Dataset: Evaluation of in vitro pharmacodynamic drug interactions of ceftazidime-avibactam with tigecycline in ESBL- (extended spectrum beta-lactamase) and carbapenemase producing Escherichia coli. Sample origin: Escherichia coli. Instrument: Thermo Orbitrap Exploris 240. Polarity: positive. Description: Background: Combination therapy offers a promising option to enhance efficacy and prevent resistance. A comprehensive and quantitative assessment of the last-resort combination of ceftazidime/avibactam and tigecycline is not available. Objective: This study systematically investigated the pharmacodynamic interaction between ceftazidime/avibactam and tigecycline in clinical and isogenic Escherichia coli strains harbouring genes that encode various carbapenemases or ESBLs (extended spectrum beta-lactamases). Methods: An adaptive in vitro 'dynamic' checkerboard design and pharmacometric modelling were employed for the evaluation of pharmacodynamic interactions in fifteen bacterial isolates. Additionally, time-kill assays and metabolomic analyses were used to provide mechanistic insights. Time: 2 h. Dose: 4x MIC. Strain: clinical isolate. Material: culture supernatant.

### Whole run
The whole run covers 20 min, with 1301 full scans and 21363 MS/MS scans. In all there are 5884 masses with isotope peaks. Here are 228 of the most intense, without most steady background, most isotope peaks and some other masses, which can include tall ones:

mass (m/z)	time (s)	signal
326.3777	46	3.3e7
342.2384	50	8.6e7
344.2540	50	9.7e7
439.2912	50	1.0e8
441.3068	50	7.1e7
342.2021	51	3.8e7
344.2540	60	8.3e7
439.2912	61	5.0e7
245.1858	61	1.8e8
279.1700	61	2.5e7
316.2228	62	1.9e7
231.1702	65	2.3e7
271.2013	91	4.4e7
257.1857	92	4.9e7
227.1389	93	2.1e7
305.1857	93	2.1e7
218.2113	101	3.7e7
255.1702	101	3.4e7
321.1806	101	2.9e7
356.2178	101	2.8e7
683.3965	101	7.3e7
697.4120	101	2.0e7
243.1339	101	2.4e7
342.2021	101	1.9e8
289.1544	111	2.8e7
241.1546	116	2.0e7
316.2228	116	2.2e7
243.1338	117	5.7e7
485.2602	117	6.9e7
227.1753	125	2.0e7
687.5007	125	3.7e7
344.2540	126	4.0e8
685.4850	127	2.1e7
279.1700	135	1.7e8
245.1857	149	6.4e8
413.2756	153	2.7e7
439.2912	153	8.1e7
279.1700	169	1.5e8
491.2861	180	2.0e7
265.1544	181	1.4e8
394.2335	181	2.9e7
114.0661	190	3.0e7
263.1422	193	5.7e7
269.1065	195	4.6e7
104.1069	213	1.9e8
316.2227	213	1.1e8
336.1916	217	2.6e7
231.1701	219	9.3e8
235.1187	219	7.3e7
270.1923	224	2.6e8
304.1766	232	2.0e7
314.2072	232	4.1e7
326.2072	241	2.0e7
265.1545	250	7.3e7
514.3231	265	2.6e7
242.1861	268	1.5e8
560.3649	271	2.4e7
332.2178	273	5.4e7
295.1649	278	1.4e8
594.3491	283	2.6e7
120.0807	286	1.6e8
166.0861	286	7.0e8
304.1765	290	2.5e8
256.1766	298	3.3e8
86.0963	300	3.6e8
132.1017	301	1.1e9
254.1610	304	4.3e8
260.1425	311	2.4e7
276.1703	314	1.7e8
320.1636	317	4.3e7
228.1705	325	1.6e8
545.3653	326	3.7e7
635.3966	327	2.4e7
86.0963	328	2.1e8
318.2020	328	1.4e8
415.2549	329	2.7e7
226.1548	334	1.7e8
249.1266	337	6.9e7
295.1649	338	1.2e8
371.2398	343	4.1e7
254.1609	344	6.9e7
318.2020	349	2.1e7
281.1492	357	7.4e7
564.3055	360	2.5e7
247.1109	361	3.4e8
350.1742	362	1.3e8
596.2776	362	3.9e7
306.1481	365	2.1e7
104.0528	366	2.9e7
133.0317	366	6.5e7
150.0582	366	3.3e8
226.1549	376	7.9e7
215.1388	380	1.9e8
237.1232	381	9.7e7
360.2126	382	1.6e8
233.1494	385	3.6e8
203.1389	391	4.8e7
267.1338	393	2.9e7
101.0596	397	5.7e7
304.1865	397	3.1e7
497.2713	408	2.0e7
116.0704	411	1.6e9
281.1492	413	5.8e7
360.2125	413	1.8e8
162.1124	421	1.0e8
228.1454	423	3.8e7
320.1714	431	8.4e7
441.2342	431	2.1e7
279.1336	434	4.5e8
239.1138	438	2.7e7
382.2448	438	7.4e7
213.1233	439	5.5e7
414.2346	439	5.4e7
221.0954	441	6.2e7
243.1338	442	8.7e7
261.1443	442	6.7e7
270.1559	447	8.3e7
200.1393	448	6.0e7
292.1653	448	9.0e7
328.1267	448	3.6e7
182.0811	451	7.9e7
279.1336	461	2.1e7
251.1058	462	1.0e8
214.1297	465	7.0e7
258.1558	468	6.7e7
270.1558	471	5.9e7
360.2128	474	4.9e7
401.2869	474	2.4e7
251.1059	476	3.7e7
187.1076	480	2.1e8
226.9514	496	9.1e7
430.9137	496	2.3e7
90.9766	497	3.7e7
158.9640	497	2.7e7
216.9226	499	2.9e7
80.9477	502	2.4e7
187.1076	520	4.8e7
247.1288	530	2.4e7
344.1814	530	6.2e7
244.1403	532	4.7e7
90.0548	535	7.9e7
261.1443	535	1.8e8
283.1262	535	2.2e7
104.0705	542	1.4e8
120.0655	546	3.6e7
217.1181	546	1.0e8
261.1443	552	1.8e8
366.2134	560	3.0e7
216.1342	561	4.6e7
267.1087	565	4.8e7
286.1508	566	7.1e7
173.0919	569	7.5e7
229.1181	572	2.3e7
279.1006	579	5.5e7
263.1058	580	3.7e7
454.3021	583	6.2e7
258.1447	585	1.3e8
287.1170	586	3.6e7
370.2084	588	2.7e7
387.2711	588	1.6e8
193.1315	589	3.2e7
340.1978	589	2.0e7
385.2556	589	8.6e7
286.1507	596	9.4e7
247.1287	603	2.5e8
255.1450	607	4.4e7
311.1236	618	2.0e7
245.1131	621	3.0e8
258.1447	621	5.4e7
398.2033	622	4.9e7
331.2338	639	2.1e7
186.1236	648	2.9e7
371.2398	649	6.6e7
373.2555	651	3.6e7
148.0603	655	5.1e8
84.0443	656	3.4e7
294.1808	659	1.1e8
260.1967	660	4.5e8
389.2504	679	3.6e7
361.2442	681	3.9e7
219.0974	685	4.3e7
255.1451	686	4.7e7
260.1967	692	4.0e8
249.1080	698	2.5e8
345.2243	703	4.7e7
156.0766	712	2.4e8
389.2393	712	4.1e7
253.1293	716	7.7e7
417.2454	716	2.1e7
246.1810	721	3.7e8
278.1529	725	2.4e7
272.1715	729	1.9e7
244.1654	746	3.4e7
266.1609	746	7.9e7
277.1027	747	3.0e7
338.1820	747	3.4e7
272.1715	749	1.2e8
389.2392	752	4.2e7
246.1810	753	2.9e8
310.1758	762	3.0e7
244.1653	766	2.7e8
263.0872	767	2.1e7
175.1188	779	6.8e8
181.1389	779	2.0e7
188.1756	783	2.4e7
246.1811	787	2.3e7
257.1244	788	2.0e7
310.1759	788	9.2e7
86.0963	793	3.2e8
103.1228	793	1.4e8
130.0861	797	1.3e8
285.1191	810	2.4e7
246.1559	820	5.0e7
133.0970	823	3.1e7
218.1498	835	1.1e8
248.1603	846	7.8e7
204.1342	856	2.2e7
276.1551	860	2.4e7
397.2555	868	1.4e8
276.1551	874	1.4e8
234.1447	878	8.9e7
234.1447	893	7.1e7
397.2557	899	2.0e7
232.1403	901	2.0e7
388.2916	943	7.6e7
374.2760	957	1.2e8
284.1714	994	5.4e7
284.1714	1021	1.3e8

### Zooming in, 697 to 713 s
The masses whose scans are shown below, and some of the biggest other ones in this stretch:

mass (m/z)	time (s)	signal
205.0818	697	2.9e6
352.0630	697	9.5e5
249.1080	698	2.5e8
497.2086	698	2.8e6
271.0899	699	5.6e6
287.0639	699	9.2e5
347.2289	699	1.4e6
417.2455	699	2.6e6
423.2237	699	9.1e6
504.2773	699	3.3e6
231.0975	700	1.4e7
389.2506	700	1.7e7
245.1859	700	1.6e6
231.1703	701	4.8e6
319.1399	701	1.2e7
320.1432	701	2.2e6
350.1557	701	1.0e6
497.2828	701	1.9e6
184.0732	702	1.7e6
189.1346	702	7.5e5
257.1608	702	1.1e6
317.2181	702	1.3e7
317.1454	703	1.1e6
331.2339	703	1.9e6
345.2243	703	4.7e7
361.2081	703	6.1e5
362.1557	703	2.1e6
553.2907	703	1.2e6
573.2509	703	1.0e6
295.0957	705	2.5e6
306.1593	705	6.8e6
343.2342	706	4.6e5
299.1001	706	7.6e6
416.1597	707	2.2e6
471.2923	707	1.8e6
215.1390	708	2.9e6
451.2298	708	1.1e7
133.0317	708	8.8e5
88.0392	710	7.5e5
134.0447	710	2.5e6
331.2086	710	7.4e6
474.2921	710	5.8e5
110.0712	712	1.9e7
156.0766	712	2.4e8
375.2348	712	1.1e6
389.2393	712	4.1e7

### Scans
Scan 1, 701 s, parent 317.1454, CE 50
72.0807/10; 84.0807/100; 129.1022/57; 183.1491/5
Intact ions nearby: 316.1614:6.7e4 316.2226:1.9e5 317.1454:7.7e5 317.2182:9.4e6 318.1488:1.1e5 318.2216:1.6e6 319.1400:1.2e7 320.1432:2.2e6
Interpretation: Composition C12H21N4O6+; not identified further. Another ion of the same compound would help confirm this.
Assigned peaks: 183.1491: C10H19N2O+ | 129.1022: C6H13N2O+ | 84.0807: C5H10N+ | 72.0807: C4H10N+

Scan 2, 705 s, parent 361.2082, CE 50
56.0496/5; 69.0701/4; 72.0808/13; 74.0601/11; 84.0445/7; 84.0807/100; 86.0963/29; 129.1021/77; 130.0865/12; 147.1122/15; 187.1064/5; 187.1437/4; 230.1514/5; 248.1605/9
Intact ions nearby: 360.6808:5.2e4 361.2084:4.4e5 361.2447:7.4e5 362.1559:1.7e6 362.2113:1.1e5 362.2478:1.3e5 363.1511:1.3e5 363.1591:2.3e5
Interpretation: Likely formula C15H28N4O6 ([M+H]+, ion C15H29N4O6+). Likely class: Polypeptides.
Assigned peaks: 248.1605: C10H22N3O4+ | 187.1437: C9H19N2O2+ | 147.1122: C6H15N2O2+ | 130.0865: C6H12NO2+ | 129.1021: C6H13N2O+ | 86.0963: C5H12N+ | 84.0807: C5H10N+ | 84.0445: C4H6NO+ | 74.0601: C3H8NO+ | 72.0808: C4H10N+ | 69.0701: C5H9+ | 56.0496: C3H6N+

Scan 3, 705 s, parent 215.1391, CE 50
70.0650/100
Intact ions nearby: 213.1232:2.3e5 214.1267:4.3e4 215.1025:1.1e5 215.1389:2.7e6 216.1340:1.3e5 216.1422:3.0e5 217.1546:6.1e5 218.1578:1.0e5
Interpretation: [M+H]+ of C10H18N2O3; a weak lead is H-Pro-Val-OH, CC(C)C(NC(=O)C1CCCN1)C(=O)O or something close to it. Likely class: Carboxylic acids and derivatives.
Assigned peaks: 70.0650: C4H8N+
Structure candidates for C10H18N2O3 [M+H]+, most likely first: H-Pro-Val-OH, CC(C)C(NC(=O)C1CCCN1)C(=O)O, p=0.39 | not listed, p=0.61

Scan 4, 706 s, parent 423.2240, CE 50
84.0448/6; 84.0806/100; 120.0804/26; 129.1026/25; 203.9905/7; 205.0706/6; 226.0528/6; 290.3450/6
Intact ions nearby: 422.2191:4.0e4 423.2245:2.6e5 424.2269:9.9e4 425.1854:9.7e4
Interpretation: [M+H]+ of C20H30N4O6; a weak lead is Lys-Phe-Glu, NCCCCC(N)C(=O)NC(Cc1ccccc1)C(=O)NC(CCC(=O)O)C(=O)O or something close to it. Likely class: Polypeptides.
Assigned peaks: 205.0706: C8H13O6+ | 129.1026: C6H13N2O+ | 120.0804: C8H10N+ | 84.0806: C5H10N+ | 84.0448: C4H6NO+

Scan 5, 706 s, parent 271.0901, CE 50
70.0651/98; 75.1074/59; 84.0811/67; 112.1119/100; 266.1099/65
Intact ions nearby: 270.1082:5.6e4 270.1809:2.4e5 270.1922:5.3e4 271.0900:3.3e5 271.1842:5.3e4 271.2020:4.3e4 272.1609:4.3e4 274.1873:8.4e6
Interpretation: Tentative composition C9H16N2NaO6+. A better scan would help confirm this.
Assigned peaks: 112.1119: C7H14N+ | 84.0811: C5H10N+ | 70.0651: C4H8N+

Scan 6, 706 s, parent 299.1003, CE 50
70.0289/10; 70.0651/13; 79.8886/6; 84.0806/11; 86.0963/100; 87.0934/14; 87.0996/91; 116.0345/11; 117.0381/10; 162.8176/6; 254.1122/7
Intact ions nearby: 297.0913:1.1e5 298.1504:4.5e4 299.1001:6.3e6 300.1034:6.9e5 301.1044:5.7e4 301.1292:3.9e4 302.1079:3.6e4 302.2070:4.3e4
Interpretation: Likely formula C9H19N2O7P ([M+H]+, ion C9H20N2O7P+). Likely class: Carboxylic acids and derivatives. A better scan would help confirm this.
Assigned peaks: 116.0345: C4H6NO3+ | 86.0963: C5H12N+ | 84.0806: C5H10N+ | 70.0651: C4H8N+ | 70.0289: C3H4NO+
Structure candidates for C9H19N2O7P [M+H]+, most likely first: CCC(C)C(N)C(=O)NC(COP(=O)(O)O)C(=O)O (in silico), p=0.17 | CC(C)CC(N)C(=O)NC(COP(=O)(O)O)C(=O)O (in silico), p=0.04 | not listed, p=0.79

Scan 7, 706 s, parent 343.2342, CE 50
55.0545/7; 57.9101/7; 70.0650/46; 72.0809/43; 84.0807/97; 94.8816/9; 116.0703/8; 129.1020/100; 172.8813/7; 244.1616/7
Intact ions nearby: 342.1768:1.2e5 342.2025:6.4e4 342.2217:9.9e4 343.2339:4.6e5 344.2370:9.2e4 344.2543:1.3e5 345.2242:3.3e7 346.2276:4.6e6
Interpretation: [M+H]+ of C16H30N4O4; a weak lead is Lys-Val-Pro, CC(C)C(NC(=O)C(N)CCCCN)C(=O)N1CCCC1C(=O)O or something close to it. Likely class: Carboxylic acids and derivatives.
Assigned peaks: 129.1020: C6H13N2O+ | 116.0703: C5H10NO2+ | 84.0807: C5H10N+ | 72.0809: C4H10N+ | 70.0650: C4H8N+ | 55.0545: C4H7+
Structure candidates for C16H30N4O4 [M+H]+, most likely first: Lys-Val-Pro, CC(C)C(NC(=O)C(N)CCCCN)C(=O)N1CCCC1C(=O)O, p=0.38 | Val-Lys-Pro, CC(C)C(N)C(=O)NC(CCCCN)C(=O)N1CCCC1C(=O)O, p=0.03 | not listed, p=0.59

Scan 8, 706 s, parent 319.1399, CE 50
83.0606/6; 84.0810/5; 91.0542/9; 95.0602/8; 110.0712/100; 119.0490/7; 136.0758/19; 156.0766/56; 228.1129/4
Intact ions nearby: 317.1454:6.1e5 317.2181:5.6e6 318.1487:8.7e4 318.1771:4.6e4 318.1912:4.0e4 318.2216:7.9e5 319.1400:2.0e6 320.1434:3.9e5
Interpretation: [M+H]+ of C15H18N4O4; probably YH dipeptide, NC(Cc1ccc(O)cc1)C(=O)NC(Cc1cnc[nH]1)C(=O)O or a near isomer. Likely class: Carboxylic acids and derivatives.
Assigned peaks: 228.1129: C13H14N3O+ (C2H5NO3 lost) | 156.0766: C6H10N3O2+ | 136.0758: C8H10NO+ | 119.0490: C8H7O+ | 110.0712: C5H8N3+ | 95.0602: C5H7N2+ | 91.0542: C7H7+ | 84.0810: C5H10N+ | 83.0606: C4H7N2+

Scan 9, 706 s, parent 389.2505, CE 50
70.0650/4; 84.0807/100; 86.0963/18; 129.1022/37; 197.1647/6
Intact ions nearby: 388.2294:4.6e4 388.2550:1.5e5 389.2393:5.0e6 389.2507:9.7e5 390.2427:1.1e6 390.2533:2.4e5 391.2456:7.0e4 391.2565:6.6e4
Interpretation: [M+H]+ of C16H32N6O5; a weak lead is Ile-Thr-Arg, CCC(C)C(N)C(=O)NC(C(=O)NC(CCCN=C(N)N)C(=O)O)C(C)O or something close to it. Likely class: Polypeptides. A better scan would help confirm this. The spectrum may be mixed.
Assigned peaks: 197.1647: C11H21N2O+ | 129.1022: C6H13N2O+ | 86.0963: C5H12N+ | 84.0807: C5H10N+ | 70.0650: C4H8N+
Structure candidates for C16H32N6O5 [M+H]+, most likely first: Ile-Thr-Arg, CCC(C)C(N)C(=O)NC(C(=O)NC(CCCN=C(N)N)C(=O)O)C(C)O, p=0.30 | leucylthreonylarginine, CC(C)CC(N)C(=O)NC(C(=O)NC(CCCN=C(N)N)C(=O)O)C(C)O, p=0.03 | not listed, p=0.67

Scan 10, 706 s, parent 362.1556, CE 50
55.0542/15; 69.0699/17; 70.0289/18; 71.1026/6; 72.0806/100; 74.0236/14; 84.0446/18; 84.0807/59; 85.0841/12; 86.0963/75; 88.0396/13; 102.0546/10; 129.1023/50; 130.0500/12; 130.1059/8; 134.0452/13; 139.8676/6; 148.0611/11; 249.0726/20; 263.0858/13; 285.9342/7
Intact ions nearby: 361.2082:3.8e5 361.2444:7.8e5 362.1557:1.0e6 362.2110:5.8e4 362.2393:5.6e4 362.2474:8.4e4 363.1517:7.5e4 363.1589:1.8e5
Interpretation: Likely formula C14H23N3O8 ([M+H]+, ion C14H24N3O8+).
Assigned peaks: 148.0611: C5H10NO4+ | 134.0452: C4H8NO4+ | 130.0500: C5H8NO3+ | 129.1023: C6H13N2O+ | 102.0546: C4H8NO2+ | 88.0396: C3H6NO2+ | 86.0963: C5H12N+ | 84.0807: C5H10N+ | 84.0446: C4H6NO+ | 74.0236: C2H4NO2+ | 72.0806: C4H10N+ | 70.0289: C3H4NO+ | 69.0699: C5H9+ | 55.0542: C4H7+
Structure candidates for C14H23N3O8 [M+H]+, most likely first: Ile-Asp-Asp, CCC(C)C(N)C(=O)NC(CC(=O)O)C(=O)NC(CC(=O)O)C(=O)O, p=0.07 | Leu-Asp-Asp, CC(C)CC(N)C(=O)NC(CC(=O)O)C(=O)NC(CC(=O)O)C(=O)O, p=0.05 | not listed, p=0.88

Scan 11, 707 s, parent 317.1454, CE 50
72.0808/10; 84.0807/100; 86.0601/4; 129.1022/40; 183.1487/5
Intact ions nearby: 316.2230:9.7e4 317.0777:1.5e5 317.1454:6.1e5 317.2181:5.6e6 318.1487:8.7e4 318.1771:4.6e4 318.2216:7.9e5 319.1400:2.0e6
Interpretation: Candidate ion formulas, none certain: C12H21N4O6+, score 0.84. Top candidate: [M+H]+ of C12H20N4O6. If C12H21N4O6+: fragment formulas: 183.1487 C10H19N2O+, 129.1022 C6H13N2O+, 86.0601 C4H8NO+, 84.0807 C5H10N+, 72.0808 C4H10N+. The spectrum may be mixed.

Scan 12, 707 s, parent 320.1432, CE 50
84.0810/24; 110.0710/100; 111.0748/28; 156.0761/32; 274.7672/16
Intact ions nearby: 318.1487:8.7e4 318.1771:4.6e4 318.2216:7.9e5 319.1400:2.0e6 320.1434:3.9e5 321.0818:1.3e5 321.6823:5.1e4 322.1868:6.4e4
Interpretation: [M+H]+ of C15H18N4O4; probably YH dipeptide, NC(Cc1ccc(O)cc1)C(=O)NC(Cc1cnc[nH]1)C(=O)O or a near isomer. Likely class: Carboxylic acids and derivatives. What was isolated is the M+1 isotope of that ion.

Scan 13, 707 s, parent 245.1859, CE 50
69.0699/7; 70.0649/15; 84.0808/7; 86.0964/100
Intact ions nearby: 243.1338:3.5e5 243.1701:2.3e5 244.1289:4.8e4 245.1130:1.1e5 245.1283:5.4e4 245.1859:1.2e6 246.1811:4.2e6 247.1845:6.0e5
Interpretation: [M+H]+ of C12H24N2O3; a weak lead is H-Leu-Ile-OH, CCC(C)C(NC(=O)C(N)CC(C)C)C(=O)O or something close to it. Likely class: Carboxylic acids and derivatives.
Assigned peaks: 86.0964: C5H12N+ | 84.0808: C5H10N+ | 70.0649: C4H8N+ | 69.0699: C5H9+

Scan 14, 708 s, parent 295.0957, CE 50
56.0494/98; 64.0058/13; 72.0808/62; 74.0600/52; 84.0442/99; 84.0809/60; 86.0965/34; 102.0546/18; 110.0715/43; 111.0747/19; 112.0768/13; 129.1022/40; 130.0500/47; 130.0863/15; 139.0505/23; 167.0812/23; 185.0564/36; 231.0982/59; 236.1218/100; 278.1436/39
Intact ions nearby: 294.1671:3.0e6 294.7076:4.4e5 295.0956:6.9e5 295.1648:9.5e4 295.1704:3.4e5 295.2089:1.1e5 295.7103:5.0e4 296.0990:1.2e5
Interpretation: Tentative composition C10H19N2O6S+. Likely class: Carboxylic acids and derivatives. The spectrum may be mixed.
Assigned peaks: 231.0982: C9H15N2O5+ (CH4OS lost) | 185.0564: C7H9N2O4+ | 167.0812: C8H11N2O2+ | 139.0505: C6H7N2O2+ | 130.0863: C6H12NO2+ | 130.0500: C5H8NO3+ | 129.1022: C6H13N2O+ | 102.0546: C4H8NO2+ | 86.0965: C5H12N+ | 84.0809: C5H10N+ | 84.0442: C4H6NO+ | 74.0600: C3H8NO+ | 72.0808: C4H10N+ | 64.0058: C3N2+• | 56.0494: C3H6N+
Structure candidates for C10H18N2O6S [M+H]+, most likely first: C[S+]([O-])CCC(NC(=O)C(N)CCC(=O)O)C(=O)O, p=0.04 | CS(=O)CCC(N)C(=O)NC(CCC(=O)O)C(=O)O (in silico), p=0.04 | CC(O)C(NC(=O)C(CCS(C)=O)NC=O)C(=O)O (in silico), p=0.03 | not listed, p=0.89

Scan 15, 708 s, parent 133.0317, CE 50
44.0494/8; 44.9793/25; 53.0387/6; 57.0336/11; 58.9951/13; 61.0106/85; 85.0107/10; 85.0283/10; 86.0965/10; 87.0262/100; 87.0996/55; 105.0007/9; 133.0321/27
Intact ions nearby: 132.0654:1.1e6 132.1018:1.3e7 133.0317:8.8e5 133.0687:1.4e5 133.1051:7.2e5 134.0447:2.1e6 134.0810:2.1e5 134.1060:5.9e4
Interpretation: Precursor loses CH2O2 to 87.0262. Fragments with one fitting formula: 85.0283 C4H5O2+, 57.0336 C3H5O+, 53.0387 C4H5+.

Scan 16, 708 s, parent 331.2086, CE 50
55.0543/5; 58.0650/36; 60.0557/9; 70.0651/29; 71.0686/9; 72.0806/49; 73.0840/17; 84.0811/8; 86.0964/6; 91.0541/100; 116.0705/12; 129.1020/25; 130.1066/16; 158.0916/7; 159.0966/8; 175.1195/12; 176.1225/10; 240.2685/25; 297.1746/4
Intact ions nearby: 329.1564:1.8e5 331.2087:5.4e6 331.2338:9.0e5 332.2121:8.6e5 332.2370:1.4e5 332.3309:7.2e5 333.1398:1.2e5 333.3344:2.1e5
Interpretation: Likely formula C13H26N6O4 ([M+H]+, ion C13H27N6O4+).
Assigned peaks: 175.1195: C6H15N4O2+ | 158.0916: C6H12N3O2+ | 129.1020: C6H13N2O+ | 116.0705: C5H10NO2+ | 91.0541: C7H7+ | 86.0964: C5H12N+ | 84.0811: C5H10N+ | 72.0806: C4H10N+ | 70.0651: C4H8N+ | 58.0650: C3H8N+ | 55.0543: C4H7+

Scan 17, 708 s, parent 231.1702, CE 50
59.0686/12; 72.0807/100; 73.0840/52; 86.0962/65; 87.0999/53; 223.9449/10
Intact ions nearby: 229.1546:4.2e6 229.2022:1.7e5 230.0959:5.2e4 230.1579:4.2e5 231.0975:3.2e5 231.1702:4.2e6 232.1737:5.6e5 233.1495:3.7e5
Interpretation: Likely formula C11H22N2O3 ([M+H]+, ion C11H23N2O3+). Likely class: Carboxylic acids and derivatives.
Assigned peaks: 86.0962: C5H12N+ | 72.0807: C4H10N+
Structure candidates for C11H22N2O3 [M+H]+, most likely first: Valylleucine, CC(C)CC(NC(=O)C(N)C(C)C)C(=O)O, p=0.13 | ValylIsoleucine, CCC(C)C(NC(=O)C(N)C(C)C)C(=O)O, p=0.09 | not listed, p=0.78

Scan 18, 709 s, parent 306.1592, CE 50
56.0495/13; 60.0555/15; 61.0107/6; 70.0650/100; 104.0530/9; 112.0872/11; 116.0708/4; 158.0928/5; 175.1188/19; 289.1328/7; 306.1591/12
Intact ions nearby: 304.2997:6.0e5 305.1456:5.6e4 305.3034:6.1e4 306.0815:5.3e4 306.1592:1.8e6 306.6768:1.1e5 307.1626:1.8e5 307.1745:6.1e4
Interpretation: [M+H]+ of C11H23N5O3S; a weak lead is methionylarginine, CSCCC(N)C(=O)NC(CCCNC(=N)N)C(=O)O or something close to it. Likely class: Carboxylic acids and derivatives.
Assigned peaks: 306.1591: precursor | 289.1328: C11H21N4O3S+ (NH3 lost) | 175.1188: C6H15N4O2+ | 158.0928: C6H12N3O2+ | 116.0708: C5H10NO2+ | 112.0872: C5H10N3+ | 104.0530: C4H10NS+ | 70.0650: C4H8N+ | 61.0107: C2H5S+ | 56.0495: C3H6N+
Structure candidates for C11H23N5O3S [M+H]+, most likely first: methionylarginine, CSCCC(N)C(=O)NC(CCCNC(=N)N)C(=O)O, p=0.20 | Arginylmethionine, CSCCC(NC(=O)C(N)CCCNC(=N)N)C(=O)O, p=0.10 | not listed, p=0.70

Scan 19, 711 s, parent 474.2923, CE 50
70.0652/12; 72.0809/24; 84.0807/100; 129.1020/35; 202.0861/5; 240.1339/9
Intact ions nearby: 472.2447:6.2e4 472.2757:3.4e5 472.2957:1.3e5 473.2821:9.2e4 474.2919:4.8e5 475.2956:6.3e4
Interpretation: Composition C21H40N5O7+; not identified further.
Assigned peaks: 240.1339: C11H18N3O3+ | 202.0861: C12H12NO2+ | 129.1020: C6H13N2O+ | 84.0807: C5H10N+ | 72.0809: C4H10N+ | 70.0652: C4H8N+

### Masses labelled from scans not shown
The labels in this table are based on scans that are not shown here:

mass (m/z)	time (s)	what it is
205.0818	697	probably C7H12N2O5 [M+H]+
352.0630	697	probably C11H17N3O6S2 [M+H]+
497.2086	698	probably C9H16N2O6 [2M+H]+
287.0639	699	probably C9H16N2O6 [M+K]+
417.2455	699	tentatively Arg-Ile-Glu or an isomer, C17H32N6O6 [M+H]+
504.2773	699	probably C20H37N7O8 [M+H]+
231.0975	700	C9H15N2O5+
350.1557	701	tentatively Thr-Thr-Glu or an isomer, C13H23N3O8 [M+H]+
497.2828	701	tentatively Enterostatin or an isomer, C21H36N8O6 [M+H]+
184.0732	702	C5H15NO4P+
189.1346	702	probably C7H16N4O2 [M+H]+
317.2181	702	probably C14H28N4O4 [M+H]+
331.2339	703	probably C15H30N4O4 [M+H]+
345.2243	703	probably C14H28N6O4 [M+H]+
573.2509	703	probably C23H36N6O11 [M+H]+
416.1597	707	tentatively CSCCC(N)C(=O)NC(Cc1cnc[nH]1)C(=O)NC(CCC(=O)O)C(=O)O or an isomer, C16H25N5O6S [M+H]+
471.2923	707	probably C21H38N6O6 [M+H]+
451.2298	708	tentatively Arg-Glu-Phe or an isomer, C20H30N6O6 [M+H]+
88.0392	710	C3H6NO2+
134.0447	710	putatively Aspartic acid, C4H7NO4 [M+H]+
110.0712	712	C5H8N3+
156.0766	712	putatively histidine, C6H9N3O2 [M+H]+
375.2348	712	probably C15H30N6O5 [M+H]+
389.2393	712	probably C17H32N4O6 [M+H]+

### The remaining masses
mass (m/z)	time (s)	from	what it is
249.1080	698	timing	probably [M+H]+ of the molecule that gives 287.0639 (C9H16N2O6)
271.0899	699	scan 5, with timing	probably [M+Na]+ of the molecule that gives 287.0639 (C9H16N2O6)
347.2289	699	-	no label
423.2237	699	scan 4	tentatively Lys-Phe-Glu or an isomer, C20H30N4O6 [M+H]+
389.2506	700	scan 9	tentatively Ile-Thr-Arg or an isomer, C16H32N6O5 [M+H]+ (the spectrum may be mixed)
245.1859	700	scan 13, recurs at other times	tentatively H-Leu-Ile-OH or an isomer, C12H24N2O3 [M+H]+ (perhaps background, or a peak's tail)
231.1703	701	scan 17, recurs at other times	probably C11H22N2O3 [M+H]+ (perhaps background, or a peak's tail)
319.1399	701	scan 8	likely YH dipeptide or an isomer, C15H18N4O4 [M+H]+
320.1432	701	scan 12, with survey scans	probably an isotope peak of 319.1399
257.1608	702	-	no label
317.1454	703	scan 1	probably C12H21N4O6+
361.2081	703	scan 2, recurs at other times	probably C15H28N4O6 [M+H]+ (perhaps background, or a peak's tail)
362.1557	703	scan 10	probably C14H23N3O8 [M+H]+
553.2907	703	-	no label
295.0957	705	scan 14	tentatively C10H19N2O6S+ (the spectrum may be mixed)
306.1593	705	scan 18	tentatively methionylarginine or an isomer, C11H23N5O3S [M+H]+
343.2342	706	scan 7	tentatively Lys-Val-Pro or an isomer, C16H30N4O4 [M+H]+
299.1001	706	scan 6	probably C9H19N2O7P [M+H]+
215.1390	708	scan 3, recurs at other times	tentatively H-Pro-Val-OH or an isomer, C10H18N2O3 [M+H]+ (perhaps background, or a peak's tail)
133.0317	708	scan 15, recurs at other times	no label (perhaps background, or a peak's tail)
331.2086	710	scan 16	probably C13H26N6O4 [M+H]+
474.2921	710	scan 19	C21H40N5O7+

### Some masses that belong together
- At 699 s, 3 masses probably come from one molecule, C9H16N2O6: 287.0639 [M+K]+, 249.1080 [M+H]+ and 271.0899 [M+Na]+.